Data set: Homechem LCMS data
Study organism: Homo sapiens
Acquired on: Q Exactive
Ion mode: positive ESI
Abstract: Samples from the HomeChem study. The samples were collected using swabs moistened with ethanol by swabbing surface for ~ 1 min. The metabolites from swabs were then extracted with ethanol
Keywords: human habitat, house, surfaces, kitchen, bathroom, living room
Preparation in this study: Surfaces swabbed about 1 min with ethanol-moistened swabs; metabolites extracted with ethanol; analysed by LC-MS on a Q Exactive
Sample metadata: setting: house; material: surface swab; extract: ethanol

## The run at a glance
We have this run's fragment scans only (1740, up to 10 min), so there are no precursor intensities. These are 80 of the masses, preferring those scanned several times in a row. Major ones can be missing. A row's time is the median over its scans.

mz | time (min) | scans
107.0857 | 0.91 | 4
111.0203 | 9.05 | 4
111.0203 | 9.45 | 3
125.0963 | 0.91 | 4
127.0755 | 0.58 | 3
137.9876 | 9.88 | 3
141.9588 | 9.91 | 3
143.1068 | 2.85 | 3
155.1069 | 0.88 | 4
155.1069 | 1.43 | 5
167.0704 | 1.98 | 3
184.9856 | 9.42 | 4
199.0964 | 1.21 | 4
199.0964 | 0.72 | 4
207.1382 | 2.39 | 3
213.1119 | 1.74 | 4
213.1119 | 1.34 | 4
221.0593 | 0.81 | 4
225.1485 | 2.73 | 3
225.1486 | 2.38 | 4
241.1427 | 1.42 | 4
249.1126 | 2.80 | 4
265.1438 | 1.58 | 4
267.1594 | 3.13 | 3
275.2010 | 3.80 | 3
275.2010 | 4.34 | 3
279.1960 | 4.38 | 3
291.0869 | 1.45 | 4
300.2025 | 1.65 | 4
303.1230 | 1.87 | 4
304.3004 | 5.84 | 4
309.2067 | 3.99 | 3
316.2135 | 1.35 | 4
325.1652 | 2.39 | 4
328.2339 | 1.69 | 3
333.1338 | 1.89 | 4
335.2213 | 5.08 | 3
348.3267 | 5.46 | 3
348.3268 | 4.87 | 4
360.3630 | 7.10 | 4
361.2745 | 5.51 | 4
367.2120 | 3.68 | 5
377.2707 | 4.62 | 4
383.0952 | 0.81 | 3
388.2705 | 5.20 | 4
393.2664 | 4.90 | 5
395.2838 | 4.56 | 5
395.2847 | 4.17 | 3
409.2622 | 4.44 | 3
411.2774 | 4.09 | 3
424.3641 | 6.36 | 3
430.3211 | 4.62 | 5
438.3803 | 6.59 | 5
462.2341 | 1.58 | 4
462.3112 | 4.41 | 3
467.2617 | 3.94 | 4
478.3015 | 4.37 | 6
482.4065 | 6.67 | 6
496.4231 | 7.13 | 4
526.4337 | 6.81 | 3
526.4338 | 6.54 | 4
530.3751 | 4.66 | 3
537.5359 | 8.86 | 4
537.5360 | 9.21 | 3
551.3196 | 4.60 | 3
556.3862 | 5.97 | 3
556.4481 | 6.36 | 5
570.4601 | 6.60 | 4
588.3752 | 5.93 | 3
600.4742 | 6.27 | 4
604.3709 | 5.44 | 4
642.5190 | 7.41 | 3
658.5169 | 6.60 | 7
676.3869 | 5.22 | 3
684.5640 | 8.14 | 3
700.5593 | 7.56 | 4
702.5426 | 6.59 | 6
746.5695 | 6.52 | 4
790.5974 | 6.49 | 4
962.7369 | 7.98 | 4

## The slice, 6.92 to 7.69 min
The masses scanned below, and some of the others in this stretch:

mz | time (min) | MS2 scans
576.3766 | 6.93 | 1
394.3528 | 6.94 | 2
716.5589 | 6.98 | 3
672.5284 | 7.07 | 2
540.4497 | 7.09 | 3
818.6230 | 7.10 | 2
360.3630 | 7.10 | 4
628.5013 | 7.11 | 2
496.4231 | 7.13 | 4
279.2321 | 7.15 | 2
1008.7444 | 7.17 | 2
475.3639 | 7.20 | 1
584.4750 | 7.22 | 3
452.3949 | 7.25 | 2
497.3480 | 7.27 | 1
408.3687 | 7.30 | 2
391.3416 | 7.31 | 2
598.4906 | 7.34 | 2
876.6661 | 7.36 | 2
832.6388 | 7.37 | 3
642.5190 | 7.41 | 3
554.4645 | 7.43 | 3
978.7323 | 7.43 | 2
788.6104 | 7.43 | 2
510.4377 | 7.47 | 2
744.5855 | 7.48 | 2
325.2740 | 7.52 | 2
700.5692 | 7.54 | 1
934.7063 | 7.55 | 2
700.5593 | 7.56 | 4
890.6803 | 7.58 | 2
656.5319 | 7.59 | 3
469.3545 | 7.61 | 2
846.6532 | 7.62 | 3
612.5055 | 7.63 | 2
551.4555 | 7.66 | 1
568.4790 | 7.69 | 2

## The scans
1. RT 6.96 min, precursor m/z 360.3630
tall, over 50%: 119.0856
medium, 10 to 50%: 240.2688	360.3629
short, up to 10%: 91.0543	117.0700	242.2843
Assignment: [M]+ of C25H46N; a weak lead is (4-ethylphenyl)methyl-dimethyl-tetradecylazanium, CCCCCCCCCCCCCC[N+](C)(C)Cc1ccc(CC)cc1 or something close to it. (p = 0.62).
Peak assignments: 360.3629 = precursor | 240.2688 = C16H34N+ | 119.0856 = C9H11+ | 91.0543 = C7H7+

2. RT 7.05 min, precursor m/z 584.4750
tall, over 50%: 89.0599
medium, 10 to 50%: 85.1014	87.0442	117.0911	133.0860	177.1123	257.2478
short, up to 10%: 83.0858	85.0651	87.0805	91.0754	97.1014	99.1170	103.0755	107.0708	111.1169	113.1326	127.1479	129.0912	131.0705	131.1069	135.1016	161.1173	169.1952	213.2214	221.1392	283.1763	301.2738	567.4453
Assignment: [M+NH4]+ of C30H62O9; a weak lead is CCCCCCCCOCCOCCOCCOCCOCCOCCOCCOCCOCCCCCC or something close to it. (p = 0.52). Likely class: Organooxygen compounds.
Peak assignments: 301.2738 = C18H37O3+ | 257.2478 = C16H33O2+ | 177.1123 = C8H17O4+ | 169.1952 = C12H25+ | 133.0860 = C6H13O3+ | 117.0911 = C6H13O2+ | 111.1169 = C8H15+ | 99.1170 = C7H15+ | 97.1014 = C7H13+ | 89.0599 = C4H9O2+ | 87.0442 = C4H7O2+ | 85.1014 = C6H13+ | 83.0858 = C6H11+

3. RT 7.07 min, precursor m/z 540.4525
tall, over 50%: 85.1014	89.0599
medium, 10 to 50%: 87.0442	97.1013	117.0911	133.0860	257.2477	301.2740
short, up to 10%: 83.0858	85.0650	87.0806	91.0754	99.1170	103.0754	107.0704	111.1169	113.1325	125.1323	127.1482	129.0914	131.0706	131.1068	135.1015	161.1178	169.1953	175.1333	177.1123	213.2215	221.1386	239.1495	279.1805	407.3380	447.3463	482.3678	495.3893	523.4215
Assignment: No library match. Formula: undetermined. Small ions: 169.1953 C12H25+, 133.0860 C6H13O3+, 117.0911 C6H13O2+, 113.1325 C8H17+, 111.1169 C8H15+, 99.1170 C7H15+, 97.1013 C7H13+, 89.0599 C4H9O2+, 87.0442 C4H7O2+, 85.1014 C6H13+, 83.0858 C6H11+.

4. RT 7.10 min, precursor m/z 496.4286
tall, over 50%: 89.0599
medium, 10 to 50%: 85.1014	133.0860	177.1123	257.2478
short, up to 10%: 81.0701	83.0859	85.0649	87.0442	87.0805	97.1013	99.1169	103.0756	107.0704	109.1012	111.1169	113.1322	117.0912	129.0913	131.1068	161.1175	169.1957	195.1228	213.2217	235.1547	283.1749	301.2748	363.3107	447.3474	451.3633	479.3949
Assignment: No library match. Formula: undetermined. Small ions: 133.0860 C6H13O3+, 131.1068 C7H15O2+, 97.1013 C7H13+, 89.0599 C4H9O2+, 87.0442 C4H7O2+, 85.1014 C6H13+.

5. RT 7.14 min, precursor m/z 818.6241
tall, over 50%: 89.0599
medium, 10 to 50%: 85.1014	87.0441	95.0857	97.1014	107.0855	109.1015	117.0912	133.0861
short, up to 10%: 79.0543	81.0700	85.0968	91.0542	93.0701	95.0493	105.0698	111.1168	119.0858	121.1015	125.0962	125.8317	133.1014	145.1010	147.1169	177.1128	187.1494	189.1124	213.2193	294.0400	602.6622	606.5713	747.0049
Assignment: Best ion formula, uncertain: C41H88NO14+. Another ion of the same compound would help confirm this. (p = 0.54).
Peak assignments: 189.1124 = C9H17O4+ | 177.1128 = C8H17O4+ | 147.1169 = C11H15+ | 145.1010 = C11H13+ | 133.1014 = C10H13+ | 133.0861 = C6H13O3+ | 119.0858 = C9H11+ | 117.0912 = C6H13O2+ | 111.1168 = C8H15+ | 109.1015 = C8H13+ | 107.0855 = C8H11+ | 105.0698 = C8H9+ | 97.1014 = C7H13+ | 95.0857 = C7H11+ | 95.0493 = C6H7O+ | 93.0701 = C7H9+ | 91.0542 = C7H7+ | 89.0599 = C4H9O2+ | 87.0441 = C4H7O2+ | 85.1014 = C6H13+ | 81.0700 = C6H9+ | 79.0543 = C6H7+

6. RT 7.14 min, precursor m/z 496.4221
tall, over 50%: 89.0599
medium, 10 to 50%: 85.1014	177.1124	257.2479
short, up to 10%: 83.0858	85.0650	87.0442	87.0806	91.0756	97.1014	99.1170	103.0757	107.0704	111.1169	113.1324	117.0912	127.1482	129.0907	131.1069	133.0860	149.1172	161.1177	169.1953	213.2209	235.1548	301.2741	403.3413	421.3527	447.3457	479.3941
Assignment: [M+NH4]+ of C26H54O7; a weak lead is 3,6,9,12,15,18-Hexaoxadotriacontan-1-ol, CCCCCCCCCCCCCCOCCOCCOCCOCCOCCOCCO or something close to it. (p = 0.53). Likely class: Organooxygen compounds.
Peak assignments: 479.3941 = C26H55O7+ loss of NH3 | 257.2479 = C16H33O2+ | 131.1069 = C7H15O2+ | 117.0912 = C6H13O2+ | 111.1169 = C8H15+ | 99.1170 = C7H15+ | 97.1014 = C7H13+ | 87.0442 = C4H7O2+ | 85.1014 = C6H13+
Possible structures for C26H54O7 [M+NH4]+ (probability): 3,6,9,12,15,18-Hexaoxadotriacontan-1-ol, CCCCCCCCCCCCCCOCCOCCOCCOCCOCCOCCO, p=29% | CCCCCCCCCCCCOCCOCCOCCOCCOCC(C)OCC(C)O (in silico), p=4% | none of these, p=67%

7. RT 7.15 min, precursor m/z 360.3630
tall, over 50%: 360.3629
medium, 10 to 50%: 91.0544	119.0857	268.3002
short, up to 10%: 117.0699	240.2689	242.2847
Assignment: [M]+ of C25H46N; a weak lead is (4-ethylphenyl)methyl-dimethyl-tetradecylazanium, CCCCCCCCCCCCCC[N+](C)(C)Cc1ccc(CC)cc1 or something close to it. (p = 0.51). Likely class: Benzene and substituted derivatives.
Peak assignments: 360.3629 = precursor | 268.3002 = C18H38N+ loss of C7H8 | 240.2689 = C16H34N+ | 119.0857 = C9H11+ | 91.0544 = C7H7+
Possible structures for C25H46N [M]+ (probability): (4-ethylphenyl)methyl-dimethyl-tetradecylazanium, CCCCCCCCCCCCCC[N+](C)(C)Cc1ccc(CC)cc1, p=49% | Cetalkonium, CCCCCCCCCCCCCCCC[N+](C)(C)Cc1ccccc1, p=13% | none of these, p=38%

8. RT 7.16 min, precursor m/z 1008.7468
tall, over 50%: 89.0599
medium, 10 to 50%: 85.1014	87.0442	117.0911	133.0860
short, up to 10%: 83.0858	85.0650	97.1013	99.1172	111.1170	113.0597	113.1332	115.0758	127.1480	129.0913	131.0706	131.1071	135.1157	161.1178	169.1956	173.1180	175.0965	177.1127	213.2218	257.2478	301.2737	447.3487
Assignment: Ion C50H106NO18+, likely [M+NH4]+ of C50H102O18; structure open. (p = 0.91).
Peak assignments: 301.2737 = C18H37O3+ | 257.2478 = C16H33O2+ | 177.1127 = C8H17O4+ | 161.1178 = C8H17O3+ | 133.0860 = C6H13O3+ | 129.0913 = C7H13O2+ | 117.0911 = C6H13O2+ | 113.0597 = C6H9O2+ | 97.1013 = C7H13+ | 89.0599 = C4H9O2+ | 87.0442 = C4H7O2+ | 85.1014 = C6H13+
Possible structures for C50H102O18 [M+NH4]+ (probability): CCCCCCCCCCCCCCCCOCCOCCOCCOCCOCCOCCOCCOCCOCCOCCOCCOCCOCCOCCOCCOCCOCCO, p=53% | none of these, p=47%

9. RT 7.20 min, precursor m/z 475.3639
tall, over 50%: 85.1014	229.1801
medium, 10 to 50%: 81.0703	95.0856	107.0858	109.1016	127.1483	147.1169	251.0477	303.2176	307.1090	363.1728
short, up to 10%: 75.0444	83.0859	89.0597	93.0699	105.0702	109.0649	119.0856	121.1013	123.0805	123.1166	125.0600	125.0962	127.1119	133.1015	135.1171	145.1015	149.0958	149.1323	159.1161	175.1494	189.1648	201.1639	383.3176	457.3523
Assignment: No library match. Tentative formulas, best first: C26H51O7+, score 0.86. If right, neutral C26H50O7, [M+H]+. If C26H51O7+: fragments: 457.3523 C26H49O6+, 303.2176 C16H31O5+, 229.1801 C13H25O3+, 159.1161 C12H15+, 149.1323 C11H17+, 149.0958 C10H13O+, 147.1169 C11H15+, 145.1015 C11H13+, 135.1171 C10H15+, 133.1015 C10H13+, 127.1483 C9H19+, 127.1119 C8H15O+, 123.1166 C9H15+, 119.0856 C9H11+, 109.1016 C8H13+, 109.0649 C7H9O+, 107.0858 C8H11+, 105.0702 C8H9+, 95.0856 C7H11+, 93.0699 C7H9+, 85.1014 C6H13+, 83.0859 C6H11+, 81.0703 C6H9+, 75.0444 C3H7O2+.

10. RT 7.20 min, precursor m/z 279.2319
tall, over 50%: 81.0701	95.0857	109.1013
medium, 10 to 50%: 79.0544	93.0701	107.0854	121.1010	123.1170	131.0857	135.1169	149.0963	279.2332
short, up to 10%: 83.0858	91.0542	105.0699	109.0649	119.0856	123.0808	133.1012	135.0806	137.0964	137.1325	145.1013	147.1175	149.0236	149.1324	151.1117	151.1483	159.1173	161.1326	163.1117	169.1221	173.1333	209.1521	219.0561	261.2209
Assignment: Probably FA 18:3, C18H30O2, as [M+H]+. (p = 0.82).
Peak assignments: 279.2332 = precursor | 261.2209 = C18H29O+ loss of H2O | 169.1221 = C10H17O2+ | 163.1117 = C11H15O+ | 161.1326 = C12H17+ | 151.1483 = C11H19+ | 151.1117 = C10H15O+ | 149.1324 = C11H17+ | 149.0963 = C10H13O+ | 147.1175 = C11H15+ | 145.1013 = C11H13+ | 137.1325 = C10H17+ | 137.0964 = C9H13O+ | 135.1169 = C10H15+ | 133.1012 = C10H13+ | 131.0857 = C10H11+ | 123.1170 = C9H15+ | 119.0856 = C9H11+ | 109.1013 = C8H13+ | 109.0649 = C7H9O+ | 107.0854 = C8H11+ | 105.0699 = C8H9+ | 95.0857 = C7H11+ | 93.0701 = C7H9+ | 91.0542 = C7H7+ | 83.0858 = C6H11+ | 81.0701 = C6H9+ | 79.0544 = C6H7+

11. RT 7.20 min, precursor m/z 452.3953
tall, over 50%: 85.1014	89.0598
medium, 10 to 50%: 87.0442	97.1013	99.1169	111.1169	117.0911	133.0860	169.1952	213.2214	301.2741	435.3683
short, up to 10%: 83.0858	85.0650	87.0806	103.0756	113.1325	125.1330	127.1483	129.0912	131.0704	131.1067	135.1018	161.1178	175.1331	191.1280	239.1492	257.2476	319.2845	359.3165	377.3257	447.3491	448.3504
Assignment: [M+NH4]+ of C24H50O6; a weak lead is CCCCCCCCCCCCCCOCCOCCOCCOCCOCCO or something close to it. (p = 0.52).
Peak assignments: 435.3683 = C24H51O6+ loss of NH3 | 359.3165 = C21H43O4+ | 213.2214 = C14H29O+ | 191.1280 = C9H19O4+ | 175.1331 = C9H19O3+ | 169.1952 = C12H25+ | 127.1483 = C9H19+ | 117.0911 = C6H13O2+ | 113.1325 = C8H17+ | 111.1169 = C8H15+ | 99.1169 = C7H15+ | 97.1013 = C7H13+ | 87.0806 = C5H11O+ | 87.0442 = C4H7O2+ | 85.1014 = C6H13+ | 83.0858 = C6H11+

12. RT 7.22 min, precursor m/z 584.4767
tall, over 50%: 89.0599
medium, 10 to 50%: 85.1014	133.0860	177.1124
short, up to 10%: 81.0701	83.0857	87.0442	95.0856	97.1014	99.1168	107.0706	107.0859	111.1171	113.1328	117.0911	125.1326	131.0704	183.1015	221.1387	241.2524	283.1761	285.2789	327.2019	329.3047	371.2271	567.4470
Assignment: [M+NH4]+ of C30H62O9; a weak lead is CCCCCCCCCCCCCCOCCOCCOCCOCCOCCOCCOCCOCCO or something close to it. (p = 0.65). Likely class: Organooxygen compounds.
Peak assignments: 567.4470 = C30H63O9+ loss of NH3 | 285.2789 = C18H37O2+ | 177.1124 = C8H17O4+ | 133.0860 = C6H13O3+ | 117.0911 = C6H13O2+ | 97.1014 = C7H13+ | 89.0599 = C4H9O2+ | 87.0442 = C4H7O2+ | 85.1014 = C6H13+ | 83.0857 = C6H11+

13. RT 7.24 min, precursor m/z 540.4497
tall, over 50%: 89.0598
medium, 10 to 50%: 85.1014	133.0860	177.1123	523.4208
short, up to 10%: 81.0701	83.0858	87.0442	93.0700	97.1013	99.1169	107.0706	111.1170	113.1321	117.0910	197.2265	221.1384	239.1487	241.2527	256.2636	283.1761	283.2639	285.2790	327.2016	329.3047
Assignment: [M+NH4]+ of C28H58O8; a weak lead is CCCCCCCCCCCCCCOCCOCCOCCOCCOCCOCCOCCO or something close to it. (p = 0.52). Likely class: Organooxygen compounds.
Peak assignments: 523.4208 = C28H59O8+ loss of NH3 | 327.2016 = C14H31O8+ | 285.2790 = C18H37O2+ | 97.1013 = C7H13+ | 87.0442 = C4H7O2+ | 85.1014 = C6H13+ | 83.0858 = C6H11+

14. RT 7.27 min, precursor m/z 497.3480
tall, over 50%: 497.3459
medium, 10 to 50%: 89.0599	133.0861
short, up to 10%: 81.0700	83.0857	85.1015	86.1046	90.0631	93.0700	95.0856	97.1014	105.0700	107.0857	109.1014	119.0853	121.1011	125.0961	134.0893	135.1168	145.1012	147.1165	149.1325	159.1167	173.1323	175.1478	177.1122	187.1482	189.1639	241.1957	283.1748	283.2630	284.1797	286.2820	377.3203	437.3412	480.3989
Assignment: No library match. Tentative formulas, best first: C28H49O7+, score 0.54. If right, neutral C28H48O7, [M+H]+. If C28H49O7+: fragment formulas: 283.2630 C18H35O2+, 283.1748 C12H27O7+, 241.1957 C18H25+, 189.1639 C14H21+, 187.1482 C14H19+, 175.1478 C13H19+, 173.1323 C13H17+, 159.1167 C12H15+, 149.1325 C11H17+, 147.1165 C11H15+, 145.1012 C11H13+, 135.1168 C10H15+, 119.0853 C9H11+, 109.1014 C8H13+, 107.0857 C8H11+, 105.0700 C8H9+, 97.1014 C7H13+, 95.0856 C7H11+, 93.0700 C7H9+, 85.1015 C6H13+, 83.0857 C6H11+, 81.0700 C6H9+.

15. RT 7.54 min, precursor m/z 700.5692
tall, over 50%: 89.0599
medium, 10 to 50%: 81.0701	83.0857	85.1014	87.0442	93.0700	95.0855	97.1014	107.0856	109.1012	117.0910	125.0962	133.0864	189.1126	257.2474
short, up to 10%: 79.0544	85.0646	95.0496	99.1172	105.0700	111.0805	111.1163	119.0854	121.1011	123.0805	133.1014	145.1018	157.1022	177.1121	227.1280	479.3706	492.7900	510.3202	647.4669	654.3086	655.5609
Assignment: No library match. Formula: undetermined. Small ions: 145.1018 C11H13+, 133.1014 C10H13+, 133.0864 C6H13O3+, 119.0854 C9H11+, 117.0910 C6H13O2+, 111.0805 C7H11O+, 109.1012 C8H13+, 107.0856 C8H11+, 105.0700 C8H9+, 99.1172 C7H15+, 97.1014 C7H13+, 95.0855 C7H11+, 95.0496 C6H7O+, 93.0700 C7H9+, 89.0599 C4H9O2+, 87.0442 C4H7O2+, 85.1014 C6H13+, 85.0646 C5H9O+, 83.0857 C6H11+, 81.0701 C6H9+.

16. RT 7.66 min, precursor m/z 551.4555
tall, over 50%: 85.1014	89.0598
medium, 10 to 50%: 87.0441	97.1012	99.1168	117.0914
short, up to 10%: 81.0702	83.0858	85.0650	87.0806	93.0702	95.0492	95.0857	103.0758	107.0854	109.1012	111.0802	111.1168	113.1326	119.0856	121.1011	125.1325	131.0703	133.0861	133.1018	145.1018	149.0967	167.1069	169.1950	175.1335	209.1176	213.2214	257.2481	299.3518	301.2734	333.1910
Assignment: Ion C30H63O8+, likely [M+H]+ of C30H62O8; structure open. (p = 0.97). Likely class: Organooxygen compounds.
Peak assignments: 301.2734 = C18H37O3+ | 213.2214 = C14H29O+ | 169.1950 = C12H25+ | 117.0914 = C6H13O2+ | 113.1326 = C8H17+ | 111.1168 = C8H15+ | 109.1012 = C8H13+ | 107.0854 = C8H11+ | 99.1168 = C7H15+ | 97.1012 = C7H13+ | 95.0857 = C7H11+ | 95.0492 = C6H7O+ | 93.0702 = C7H9+ | 87.0806 = C5H11O+ | 87.0441 = C4H7O2+ | 85.1014 = C6H13+ | 83.0858 = C6H11+ | 81.0702 = C6H9+

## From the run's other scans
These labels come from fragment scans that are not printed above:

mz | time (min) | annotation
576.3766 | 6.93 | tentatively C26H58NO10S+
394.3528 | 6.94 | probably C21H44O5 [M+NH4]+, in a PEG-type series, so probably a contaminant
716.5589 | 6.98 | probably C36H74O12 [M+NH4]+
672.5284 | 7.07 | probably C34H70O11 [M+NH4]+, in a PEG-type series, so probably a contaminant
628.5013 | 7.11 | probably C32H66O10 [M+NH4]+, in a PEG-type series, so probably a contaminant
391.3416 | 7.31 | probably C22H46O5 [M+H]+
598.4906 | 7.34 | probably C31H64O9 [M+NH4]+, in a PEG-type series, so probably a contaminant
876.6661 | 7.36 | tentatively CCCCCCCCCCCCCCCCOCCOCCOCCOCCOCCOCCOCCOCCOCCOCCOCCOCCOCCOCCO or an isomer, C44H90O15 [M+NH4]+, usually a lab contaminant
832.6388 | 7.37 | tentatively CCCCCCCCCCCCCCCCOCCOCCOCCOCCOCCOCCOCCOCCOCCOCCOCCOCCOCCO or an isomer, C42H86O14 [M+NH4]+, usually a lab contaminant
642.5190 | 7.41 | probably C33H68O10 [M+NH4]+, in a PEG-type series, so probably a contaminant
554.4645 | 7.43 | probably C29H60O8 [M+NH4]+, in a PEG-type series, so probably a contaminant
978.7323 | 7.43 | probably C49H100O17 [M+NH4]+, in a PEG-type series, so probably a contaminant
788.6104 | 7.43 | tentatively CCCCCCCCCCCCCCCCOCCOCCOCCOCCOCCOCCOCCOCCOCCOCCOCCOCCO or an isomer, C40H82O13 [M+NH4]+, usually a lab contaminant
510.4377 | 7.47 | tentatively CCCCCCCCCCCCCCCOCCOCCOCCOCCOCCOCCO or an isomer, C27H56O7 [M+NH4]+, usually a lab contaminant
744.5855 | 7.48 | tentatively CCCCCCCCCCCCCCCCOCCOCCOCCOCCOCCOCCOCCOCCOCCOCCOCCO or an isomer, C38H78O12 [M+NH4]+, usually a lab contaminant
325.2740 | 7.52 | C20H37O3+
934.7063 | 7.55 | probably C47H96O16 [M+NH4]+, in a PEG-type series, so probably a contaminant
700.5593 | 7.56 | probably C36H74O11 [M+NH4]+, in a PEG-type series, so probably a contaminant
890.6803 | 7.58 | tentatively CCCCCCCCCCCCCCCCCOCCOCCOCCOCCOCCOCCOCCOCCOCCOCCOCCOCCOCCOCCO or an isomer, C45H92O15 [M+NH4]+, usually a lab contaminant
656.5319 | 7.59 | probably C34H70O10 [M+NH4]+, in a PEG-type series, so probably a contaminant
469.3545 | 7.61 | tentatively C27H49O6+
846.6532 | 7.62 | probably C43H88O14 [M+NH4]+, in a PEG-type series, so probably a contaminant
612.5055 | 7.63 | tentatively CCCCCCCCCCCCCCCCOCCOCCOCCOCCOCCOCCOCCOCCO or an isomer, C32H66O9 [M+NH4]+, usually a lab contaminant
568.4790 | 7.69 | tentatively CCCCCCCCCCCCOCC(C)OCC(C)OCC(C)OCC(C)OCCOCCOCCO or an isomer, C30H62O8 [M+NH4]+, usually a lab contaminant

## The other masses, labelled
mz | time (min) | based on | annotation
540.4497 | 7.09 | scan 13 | tentatively CCCCCCCCCCCCCCOCCOCCOCCOCCOCCOCCOCCO or an isomer, C28H58O8 [M+NH4]+, usually a lab contaminant
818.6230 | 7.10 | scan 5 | tentatively C41H88NO14+
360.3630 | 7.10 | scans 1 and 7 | tentatively (4-ethylphenyl)methyl-dimethyl-tetradecylazanium or an isomer, C25H46N [M]+, usually a lab contaminant
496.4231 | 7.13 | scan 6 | tentatively 3,6,9,12,15,18-Hexaoxadotriacontan-1-ol or an isomer, C26H54O7 [M+NH4]+, usually a lab contaminant
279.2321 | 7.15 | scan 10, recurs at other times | likely FA 18:3, C18H30O2 [M+H]+ (perhaps background, or a peak's tail)
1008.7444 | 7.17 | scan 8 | probably C50H102O18 [M+NH4]+, in a PEG-type series, so probably a contaminant
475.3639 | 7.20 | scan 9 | no label
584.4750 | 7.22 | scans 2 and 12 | tentatively CCCCCCCCOCCOCCOCCOCCOCCOCCOCCOCCOCCCCCC or an isomer, C30H62O9 [M+NH4]+, usually a lab contaminant
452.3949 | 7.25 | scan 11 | tentatively CCCCCCCCCCCCCCOCCOCCOCCOCCOCCO or an isomer, C24H50O6 [M+NH4]+, usually a lab contaminant
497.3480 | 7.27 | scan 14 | no label
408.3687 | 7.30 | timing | probably [M+NH4]+ of the molecule that gives 391.3416 (C22H46O5)
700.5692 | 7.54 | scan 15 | no label
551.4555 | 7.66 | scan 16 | probably C30H62O8 [M+H]+

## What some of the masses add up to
- At 7.31 min, 2 masses probably come from one molecule, C22H46O5: 391.3416 [M+H]+ and 408.3687 [M+NH4]+.